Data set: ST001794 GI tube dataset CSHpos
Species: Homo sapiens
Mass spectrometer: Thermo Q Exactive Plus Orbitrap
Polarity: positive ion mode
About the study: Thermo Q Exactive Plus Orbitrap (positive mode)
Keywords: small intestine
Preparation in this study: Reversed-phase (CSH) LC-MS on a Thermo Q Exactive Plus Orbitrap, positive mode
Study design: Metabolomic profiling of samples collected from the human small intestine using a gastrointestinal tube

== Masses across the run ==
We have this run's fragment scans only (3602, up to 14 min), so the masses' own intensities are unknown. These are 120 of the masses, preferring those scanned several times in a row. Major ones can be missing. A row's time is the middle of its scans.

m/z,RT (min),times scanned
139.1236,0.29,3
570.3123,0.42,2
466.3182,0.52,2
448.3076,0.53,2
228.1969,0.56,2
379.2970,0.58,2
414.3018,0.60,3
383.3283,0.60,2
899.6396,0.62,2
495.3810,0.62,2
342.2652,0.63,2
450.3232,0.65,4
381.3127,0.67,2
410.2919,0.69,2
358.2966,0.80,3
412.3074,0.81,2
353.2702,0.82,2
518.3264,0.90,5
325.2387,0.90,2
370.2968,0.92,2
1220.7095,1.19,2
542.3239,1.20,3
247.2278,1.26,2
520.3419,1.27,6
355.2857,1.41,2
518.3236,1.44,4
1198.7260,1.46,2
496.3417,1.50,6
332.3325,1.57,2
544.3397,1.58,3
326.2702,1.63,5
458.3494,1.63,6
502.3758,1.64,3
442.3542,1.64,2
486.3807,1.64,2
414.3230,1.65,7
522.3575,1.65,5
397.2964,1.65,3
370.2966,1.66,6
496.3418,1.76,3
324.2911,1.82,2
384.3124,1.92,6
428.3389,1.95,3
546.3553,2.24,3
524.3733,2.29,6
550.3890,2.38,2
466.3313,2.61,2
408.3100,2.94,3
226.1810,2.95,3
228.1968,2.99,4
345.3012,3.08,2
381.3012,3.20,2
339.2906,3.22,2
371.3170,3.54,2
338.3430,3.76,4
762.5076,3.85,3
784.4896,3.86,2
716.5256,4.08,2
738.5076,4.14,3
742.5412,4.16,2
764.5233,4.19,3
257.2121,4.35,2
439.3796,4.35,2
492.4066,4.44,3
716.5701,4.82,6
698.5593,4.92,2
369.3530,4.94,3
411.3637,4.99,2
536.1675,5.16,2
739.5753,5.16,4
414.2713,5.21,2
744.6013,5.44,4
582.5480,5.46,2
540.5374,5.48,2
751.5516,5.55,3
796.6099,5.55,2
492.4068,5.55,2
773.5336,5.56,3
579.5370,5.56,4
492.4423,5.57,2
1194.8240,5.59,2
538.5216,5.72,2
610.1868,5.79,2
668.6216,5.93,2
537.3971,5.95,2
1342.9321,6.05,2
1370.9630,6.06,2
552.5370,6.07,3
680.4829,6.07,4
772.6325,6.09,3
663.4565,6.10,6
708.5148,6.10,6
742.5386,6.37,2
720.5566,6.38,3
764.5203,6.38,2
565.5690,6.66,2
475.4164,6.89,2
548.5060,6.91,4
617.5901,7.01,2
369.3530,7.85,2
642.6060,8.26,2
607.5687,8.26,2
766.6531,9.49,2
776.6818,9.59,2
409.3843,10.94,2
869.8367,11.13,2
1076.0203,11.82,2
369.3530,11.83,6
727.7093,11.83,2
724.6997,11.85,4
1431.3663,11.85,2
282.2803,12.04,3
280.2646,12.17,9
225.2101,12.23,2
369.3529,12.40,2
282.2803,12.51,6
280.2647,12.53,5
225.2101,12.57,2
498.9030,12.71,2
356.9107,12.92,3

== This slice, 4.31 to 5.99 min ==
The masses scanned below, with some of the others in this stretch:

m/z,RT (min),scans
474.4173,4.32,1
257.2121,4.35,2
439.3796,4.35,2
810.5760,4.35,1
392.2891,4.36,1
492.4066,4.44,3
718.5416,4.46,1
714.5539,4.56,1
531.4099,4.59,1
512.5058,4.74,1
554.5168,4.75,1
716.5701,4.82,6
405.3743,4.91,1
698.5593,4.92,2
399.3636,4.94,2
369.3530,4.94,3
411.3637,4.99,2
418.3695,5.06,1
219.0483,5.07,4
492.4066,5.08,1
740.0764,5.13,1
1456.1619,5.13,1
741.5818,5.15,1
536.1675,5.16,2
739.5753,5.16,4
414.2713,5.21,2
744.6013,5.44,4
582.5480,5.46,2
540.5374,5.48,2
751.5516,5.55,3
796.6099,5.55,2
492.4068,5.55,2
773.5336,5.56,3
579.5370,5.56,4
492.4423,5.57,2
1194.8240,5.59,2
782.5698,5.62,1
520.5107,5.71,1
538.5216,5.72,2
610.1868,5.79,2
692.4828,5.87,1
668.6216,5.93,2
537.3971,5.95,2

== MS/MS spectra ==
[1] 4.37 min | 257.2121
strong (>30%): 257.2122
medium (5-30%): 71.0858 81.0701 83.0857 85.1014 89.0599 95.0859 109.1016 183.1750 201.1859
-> Composition C15H29O3+; not identified further. (p = 1.00). Class: Glycerolipids.
Assigned peaks: m/z 71.0858 C5H11+ (loss of C10H18O3); m/z 81.0701 C6H9+ (loss of C9H20O3); m/z 83.0857 C6H11+ (loss of C9H18O3); m/z 85.1014 C6H13+ (loss of C9H16O3); m/z 95.0859 C7H11+ (loss of C8H18O3); m/z 109.1016 C8H13+ (loss of C7H16O3); m/z 183.1750 C12H23O+ (loss of C3H6O2); m/z 201.1859 C12H25O2+ (loss of C3H4O); m/z 257.2122 C15H29O3+ (precursor)

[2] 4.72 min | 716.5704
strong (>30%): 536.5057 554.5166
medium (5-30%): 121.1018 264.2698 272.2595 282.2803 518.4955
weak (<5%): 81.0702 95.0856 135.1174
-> Composition C40H78NO9+; not identified further. (p = 0.99). Class: Sphingolipids.
Assigned peaks: m/z 81.0702 C6H9+; m/z 95.0856 C7H11+; m/z 121.1018 C9H13+; m/z 135.1174 C10H15+; m/z 264.2698 C18H34N+; m/z 272.2595 C16H34NO2+; m/z 282.2803 C18H36NO+; m/z 518.4955 C34H64NO2+ (loss of C6H14O7); m/z 536.5057 C34H66NO3+ (loss of C6H12O6); m/z 554.5166 C34H68NO4+ (loss of C6H10O5)

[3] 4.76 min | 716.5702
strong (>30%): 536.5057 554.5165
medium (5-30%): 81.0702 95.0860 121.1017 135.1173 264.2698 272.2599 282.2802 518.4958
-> Composition C40H78NO9+; not identified further. (p = 0.99). Class: Sphingolipids.
Assigned peaks: m/z 81.0702 C6H9+; m/z 95.0860 C7H11+; m/z 121.1017 C9H13+; m/z 135.1173 C10H15+; m/z 264.2698 C18H34N+; m/z 272.2599 C16H34NO2+; m/z 282.2802 C18H36NO+; m/z 518.4958 C34H64NO2+ (loss of C6H14O7); m/z 536.5057 C34H66NO3+ (loss of C6H12O6); m/z 554.5165 C34H68NO4+ (loss of C6H10O5)

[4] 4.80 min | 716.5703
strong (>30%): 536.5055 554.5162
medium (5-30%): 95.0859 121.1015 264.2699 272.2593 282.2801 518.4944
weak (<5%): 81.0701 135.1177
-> Composition C40H78NO9+; not identified further. (p = 0.99). Class: Sphingolipids.
Assigned peaks: m/z 81.0701 C6H9+; m/z 95.0859 C7H11+; m/z 121.1015 C9H13+; m/z 135.1177 C10H15+; m/z 264.2699 C18H34N+; m/z 272.2593 C16H34NO2+; m/z 282.2801 C18H36NO+; m/z 518.4944 C34H64NO2+ (loss of C6H14O7); m/z 536.5055 C34H66NO3+ (loss of C6H12O6); m/z 554.5162 C34H68NO4+ (loss of C6H10O5)

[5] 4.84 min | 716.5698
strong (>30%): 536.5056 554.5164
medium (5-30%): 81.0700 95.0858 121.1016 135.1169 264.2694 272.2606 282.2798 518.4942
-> Composition C40H78NO9+; not identified further. (p = 0.99). Class: Sphingolipids.
Assigned peaks: m/z 81.0700 C6H9+; m/z 95.0858 C7H11+; m/z 121.1016 C9H13+; m/z 135.1169 C10H15+; m/z 264.2694 C18H34N+; m/z 282.2798 C18H36NO+; m/z 518.4942 C34H64NO2+ (loss of C6H14O7); m/z 536.5056 C34H66NO3+ (loss of C6H12O6); m/z 554.5164 C34H68NO4+ (loss of C6H10O5)

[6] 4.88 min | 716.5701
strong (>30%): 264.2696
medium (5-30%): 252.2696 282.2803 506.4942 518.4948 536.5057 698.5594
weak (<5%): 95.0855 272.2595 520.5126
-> C40H77NO9, seen as [M+H]+: HexCer 34:1;O3. Sum composition; the individual chains are not resolved. Class: hexosylceramide.
Assigned peaks: m/z 252.2696 C17H34N+; m/z 264.2696 C18H34N+; m/z 272.2595 C16H34NO2+; m/z 282.2803 C18H36NO+; m/z 506.4942 C33H64NO2+; m/z 536.5057 C34H66NO3+ (loss of C6H12O6); m/z 698.5594 C40H76NO8+ (loss of H2O)

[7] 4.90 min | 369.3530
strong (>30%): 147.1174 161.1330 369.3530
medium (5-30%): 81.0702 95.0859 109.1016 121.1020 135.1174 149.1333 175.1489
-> Composition C27H45+; not identified further. (p = 1.00). Class: Steroids and steroid derivatives.
Assigned peaks: m/z 81.0702 C6H9+; m/z 95.0859 C7H11+; m/z 109.1016 C8H13+; m/z 121.1020 C9H13+; m/z 135.1174 C10H15+; m/z 147.1174 C11H15+; m/z 149.1333 C11H17+; m/z 161.1330 C12H17+; m/z 175.1489 C13H19+ (loss of C14H26); m/z 369.3530 C27H45+ (precursor)

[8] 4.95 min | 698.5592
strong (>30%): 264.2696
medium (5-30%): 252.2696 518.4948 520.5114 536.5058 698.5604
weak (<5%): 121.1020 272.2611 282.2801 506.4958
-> Fragments are those of a hexosylceramide. Mass fits HexCer 18:1;O2/16:1, C40H75NO8, as [M+H]+.
Assigned peaks: m/z 252.2696 C17H34N+; m/z 264.2696 C18H34N+; m/z 282.2801 C18H36NO+; m/z 518.4948 C34H64NO2+ (loss of C6H12O6); m/z 520.5114 C34H66NO2+ (loss of C6H10O6); m/z 536.5058 C34H66NO3+ (loss of C6H10O5); m/z 698.5604 C40H76NO8+ (precursor)

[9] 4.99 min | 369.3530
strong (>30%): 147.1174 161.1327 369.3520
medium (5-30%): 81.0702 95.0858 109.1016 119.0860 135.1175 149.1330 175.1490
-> Composition C27H45+; not identified further. (p = 1.00). Class: Steroids and steroid derivatives.
Assigned peaks: m/z 81.0702 C6H9+; m/z 95.0858 C7H11+; m/z 109.1016 C8H13+; m/z 119.0860 C9H11+; m/z 135.1175 C10H15+; m/z 147.1174 C11H15+; m/z 149.1330 C11H17+; m/z 161.1327 C12H17+; m/z 175.1490 C13H19+ (loss of C14H26); m/z 369.3520 C27H45+ (precursor)

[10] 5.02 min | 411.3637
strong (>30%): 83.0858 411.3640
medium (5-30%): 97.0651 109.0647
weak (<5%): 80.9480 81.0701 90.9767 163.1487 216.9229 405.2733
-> Likely formula C29H46O ([M+H]+, ion C29H47O+). (p = 0.95).
Candidates for C29H46O [M+H]+, with the chance of each: Stigmasta-4,22-dien-3-one, CCC(C=CC(C)C1CCC2C3CCC4=CC(=O)CCC4(C)C3CCC12C)C(C)C (0.43); CC(=CC(C)C1CCC2C3CCC4=CC(=O)CCC4(C)C3CCC12C)C(C)C(C)C (0.04); C=C(C)C(C)(C)CCC(C)C1CCC2C3CCC4=CC(=O)CCC4(C)C3CCC12C (0.03); CCC1CC(C)C2C(CC3C4CCC5=CC(=O)CCC5(C)C4CCC32C)C1C(C)C (0.03); none of these (0.47)
Assigned peaks: m/z 81.0701 C6H9+; m/z 83.0858 C6H11+; m/z 97.0651 C6H9O+; m/z 109.0647 C7H9O+; m/z 163.1487 C12H19+; m/z 411.3640 C29H47O+ (precursor)

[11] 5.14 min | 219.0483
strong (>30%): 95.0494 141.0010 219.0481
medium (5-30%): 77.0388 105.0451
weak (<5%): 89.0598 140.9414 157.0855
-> Composition C12H11O2S+; not identified further. (p = 1.00). Class: Benzene and substituted derivatives.
Assigned peaks: m/z 77.0388 C6H5+ (loss of C6H6O2S); m/z 95.0494 C6H7O+ (loss of C6H4OS); m/z 141.0010 C6H5O2S+ (loss of C6H6); m/z 219.0481 C12H11O2S+ (precursor)

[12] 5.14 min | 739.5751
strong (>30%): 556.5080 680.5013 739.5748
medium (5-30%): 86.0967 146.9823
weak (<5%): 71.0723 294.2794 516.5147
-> Likely formula C40H81N2O6P ([M+Na]+, ion C40H81N2NaO6P+). (p = 0.98). Class: Sphingolipids.
Assigned peaks: m/z 86.0967 C5H12N+; m/z 146.9823 C2H5NaO4P+; m/z 556.5080 C35H67NNaO2+ (loss of C5H14NO4P); m/z 680.5013 C37H72NNaO6P+ (loss of C3H9N); m/z 739.5748 C40H81N2NaO6P+ (precursor)

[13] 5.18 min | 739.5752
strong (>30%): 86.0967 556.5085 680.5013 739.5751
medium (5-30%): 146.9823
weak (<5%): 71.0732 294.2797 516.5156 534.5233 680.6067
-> Likely formula C40H81N2O6P ([M+Na]+, ion C40H81N2NaO6P+). (p = 0.98). Class: Sphingolipids.
Assigned peaks: m/z 86.0967 C5H12N+; m/z 146.9823 C2H5NaO4P+; m/z 556.5085 C35H67NNaO2+ (loss of C5H14NO4P); m/z 680.5013 C37H72NNaO6P+ (loss of C3H9N); m/z 739.5751 C40H81N2NaO6P+ (precursor)

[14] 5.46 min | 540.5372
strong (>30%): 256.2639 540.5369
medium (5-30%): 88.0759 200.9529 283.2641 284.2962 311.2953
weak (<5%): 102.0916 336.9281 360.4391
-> Composition C34H70NO3+; not identified further. (p = 0.99).
Assigned peaks: m/z 88.0759 C4H10NO+; m/z 102.0916 C5H12NO+; m/z 256.2639 C16H34NO+; m/z 283.2641 C18H35O2+; m/z 284.2962 C18H38NO+; m/z 311.2953 C20H39O2+; m/z 540.5369 C34H70NO3+ (precursor)

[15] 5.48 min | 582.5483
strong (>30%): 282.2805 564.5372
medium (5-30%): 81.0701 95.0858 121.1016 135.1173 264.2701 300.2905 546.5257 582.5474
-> Composition C36H72NO4+; not identified further. (p = 1.00).
Assigned peaks: m/z 81.0701 C6H9+; m/z 95.0858 C7H11+; m/z 121.1016 C9H13+; m/z 135.1173 C10H15+; m/z 264.2701 C18H34N+; m/z 282.2805 C18H36NO+; m/z 300.2905 C18H38NO2+; m/z 546.5257 C36H68NO2+ (loss of 2 H2O); m/z 564.5372 C36H70NO3+ (loss of H2O); m/z 582.5474 C36H72NO4+ (precursor)

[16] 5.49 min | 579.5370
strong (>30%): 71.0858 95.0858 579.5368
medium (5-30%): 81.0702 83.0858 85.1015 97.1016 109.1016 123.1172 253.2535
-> Composition C37H71O4+; not identified further. (p = 0.99). Class: Glycerolipids.
Assigned peaks: m/z 71.0858 C5H11+; m/z 81.0702 C6H9+; m/z 83.0858 C6H11+; m/z 85.1015 C6H13+; m/z 95.0858 C7H11+; m/z 97.1016 C7H13+; m/z 109.1016 C8H13+; m/z 123.1172 C9H15+; m/z 253.2535 C17H33O+; m/z 579.5368 C37H71O4+ (precursor)

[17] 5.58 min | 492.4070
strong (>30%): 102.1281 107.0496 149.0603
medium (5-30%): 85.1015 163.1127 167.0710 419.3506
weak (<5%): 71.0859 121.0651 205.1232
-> Composition C30H54NO4+; not identified further. (p = 0.92).
Assigned peaks: m/z 85.1015 C6H13+; m/z 107.0496 C7H7O+; m/z 149.0603 C9H9O2+; m/z 163.1127 C11H15O+; m/z 167.0710 C9H11O3+

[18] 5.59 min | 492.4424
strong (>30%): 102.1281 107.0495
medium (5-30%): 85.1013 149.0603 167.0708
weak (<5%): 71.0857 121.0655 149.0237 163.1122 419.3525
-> Composition C31H58NO3+; not identified further. (p = 0.94). Class: Fatty Acyls.
Assigned peaks: m/z 85.1013 C6H13+; m/z 107.0495 C7H7O+; m/z 149.0603 C9H9O2+; m/z 163.1122 C11H15O+; m/z 167.0708 C9H11O3+

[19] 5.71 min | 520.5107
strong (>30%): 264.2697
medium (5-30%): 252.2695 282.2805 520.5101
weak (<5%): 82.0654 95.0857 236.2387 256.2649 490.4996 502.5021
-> The fragments point to ceramide: Cer 18:1;O2/16:0, C34H67NO3, [M+H-H2O]+. Double-bond positions are not determined.
Assigned peaks: m/z 252.2695 C17H34N+; m/z 264.2697 C18H34N+; m/z 282.2805 C18H36NO+; m/z 520.5101 C34H66NO2+ (precursor)

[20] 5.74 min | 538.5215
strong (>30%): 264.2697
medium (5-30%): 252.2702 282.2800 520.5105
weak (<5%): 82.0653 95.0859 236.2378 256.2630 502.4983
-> Elutes with scan 19, and the two masses fit one molecule, C34H67NO3, as [M+H-H2O]+ there and [M+H]+ here. Fragments are those of a ceramide. Mass fits Cer 18:1;O2/16:0, C34H67NO3, as [M+H]+.
Assigned peaks: m/z 252.2702 C17H34N+; m/z 264.2697 C18H34N+; m/z 282.2800 C18H36NO+; m/z 520.5105 C34H66NO2+ (loss of H2O)

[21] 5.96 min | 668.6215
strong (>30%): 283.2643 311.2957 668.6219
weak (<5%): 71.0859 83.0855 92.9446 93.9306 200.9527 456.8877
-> Best ion formula, uncertain: C41H82NO5+. (p = 0.87).
Assigned peaks: m/z 283.2643 C18H35O2+; m/z 311.2957 C20H39O2+; m/z 668.6219 C41H82NO5+ (precursor)

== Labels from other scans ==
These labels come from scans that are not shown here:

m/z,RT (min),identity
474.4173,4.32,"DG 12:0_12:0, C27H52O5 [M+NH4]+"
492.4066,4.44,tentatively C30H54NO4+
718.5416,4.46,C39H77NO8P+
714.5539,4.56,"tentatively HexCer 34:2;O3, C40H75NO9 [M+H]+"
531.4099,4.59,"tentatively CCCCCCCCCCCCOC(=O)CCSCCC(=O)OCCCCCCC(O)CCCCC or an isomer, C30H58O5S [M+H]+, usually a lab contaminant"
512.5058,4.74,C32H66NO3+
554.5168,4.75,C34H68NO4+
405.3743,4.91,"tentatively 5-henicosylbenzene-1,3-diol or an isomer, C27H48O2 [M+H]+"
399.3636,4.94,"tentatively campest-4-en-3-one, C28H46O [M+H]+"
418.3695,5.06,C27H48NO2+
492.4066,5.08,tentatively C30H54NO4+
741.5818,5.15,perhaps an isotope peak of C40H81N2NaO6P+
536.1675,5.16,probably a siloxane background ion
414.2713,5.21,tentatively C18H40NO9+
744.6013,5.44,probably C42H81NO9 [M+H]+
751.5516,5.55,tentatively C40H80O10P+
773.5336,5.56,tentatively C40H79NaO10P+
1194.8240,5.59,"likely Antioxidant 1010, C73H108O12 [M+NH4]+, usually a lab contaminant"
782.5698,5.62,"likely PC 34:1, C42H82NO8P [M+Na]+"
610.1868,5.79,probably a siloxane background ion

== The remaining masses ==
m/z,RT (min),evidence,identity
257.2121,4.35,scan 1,C15H29O3+
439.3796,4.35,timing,probably [M+H-H2O]+ of the molecule that gives 474.4173 (DG 12:0_12:0)
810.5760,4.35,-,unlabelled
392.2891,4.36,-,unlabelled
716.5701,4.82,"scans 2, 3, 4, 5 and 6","putatively HexCer 34:1;O3, C40H77NO9 [M+H]+"
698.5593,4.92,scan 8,"HexCer 18:1;O2/16:1, C40H75NO8 [M+H]+"
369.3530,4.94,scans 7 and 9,C27H45+
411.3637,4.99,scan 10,probably C29H46O [M+H]+
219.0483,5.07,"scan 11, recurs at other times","C12H11O2S+ (perhaps background, or a peak's tail)"
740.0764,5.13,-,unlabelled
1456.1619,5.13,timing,probably [2M+Na]+ of the molecule that gives 739.5753 (C40H81N2O6P)
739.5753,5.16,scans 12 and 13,probably C40H81N2O6P [M+Na]+
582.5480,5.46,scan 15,C36H72NO4+
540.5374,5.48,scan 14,C34H70NO3+
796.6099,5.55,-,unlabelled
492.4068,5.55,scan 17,C30H54NO4+
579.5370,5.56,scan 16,C37H71O4+
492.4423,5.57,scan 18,C31H58NO3+
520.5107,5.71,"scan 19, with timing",probably [M+H-H2O]+ of the molecule that gives 538.5216 (Cer 18:1;O2/16:0)
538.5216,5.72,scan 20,"Cer 18:1;O2/16:0, C34H67NO3 [M+H]+"
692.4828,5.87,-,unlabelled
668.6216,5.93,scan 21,tentatively C41H82NO5+
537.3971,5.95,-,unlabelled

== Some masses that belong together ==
- At 4.32 min, 2 masses probably come from one molecule, DG 12:0_12:0 (C27H52O5): 474.4173 [M+NH4]+ and 439.3796 [M+H-H2O]+.
- At 5.16 min, 2 masses probably come from one molecule, C40H81N2O6P: 739.5753 [M+Na]+ and 1456.1619 [2M+Na]+.
- At 5.72 min, 2 masses probably come from one molecule, Cer 18:1;O2/16:0 (C34H67NO3): 538.5216 [M+H]+ and 520.5107 [M+H-H2O]+.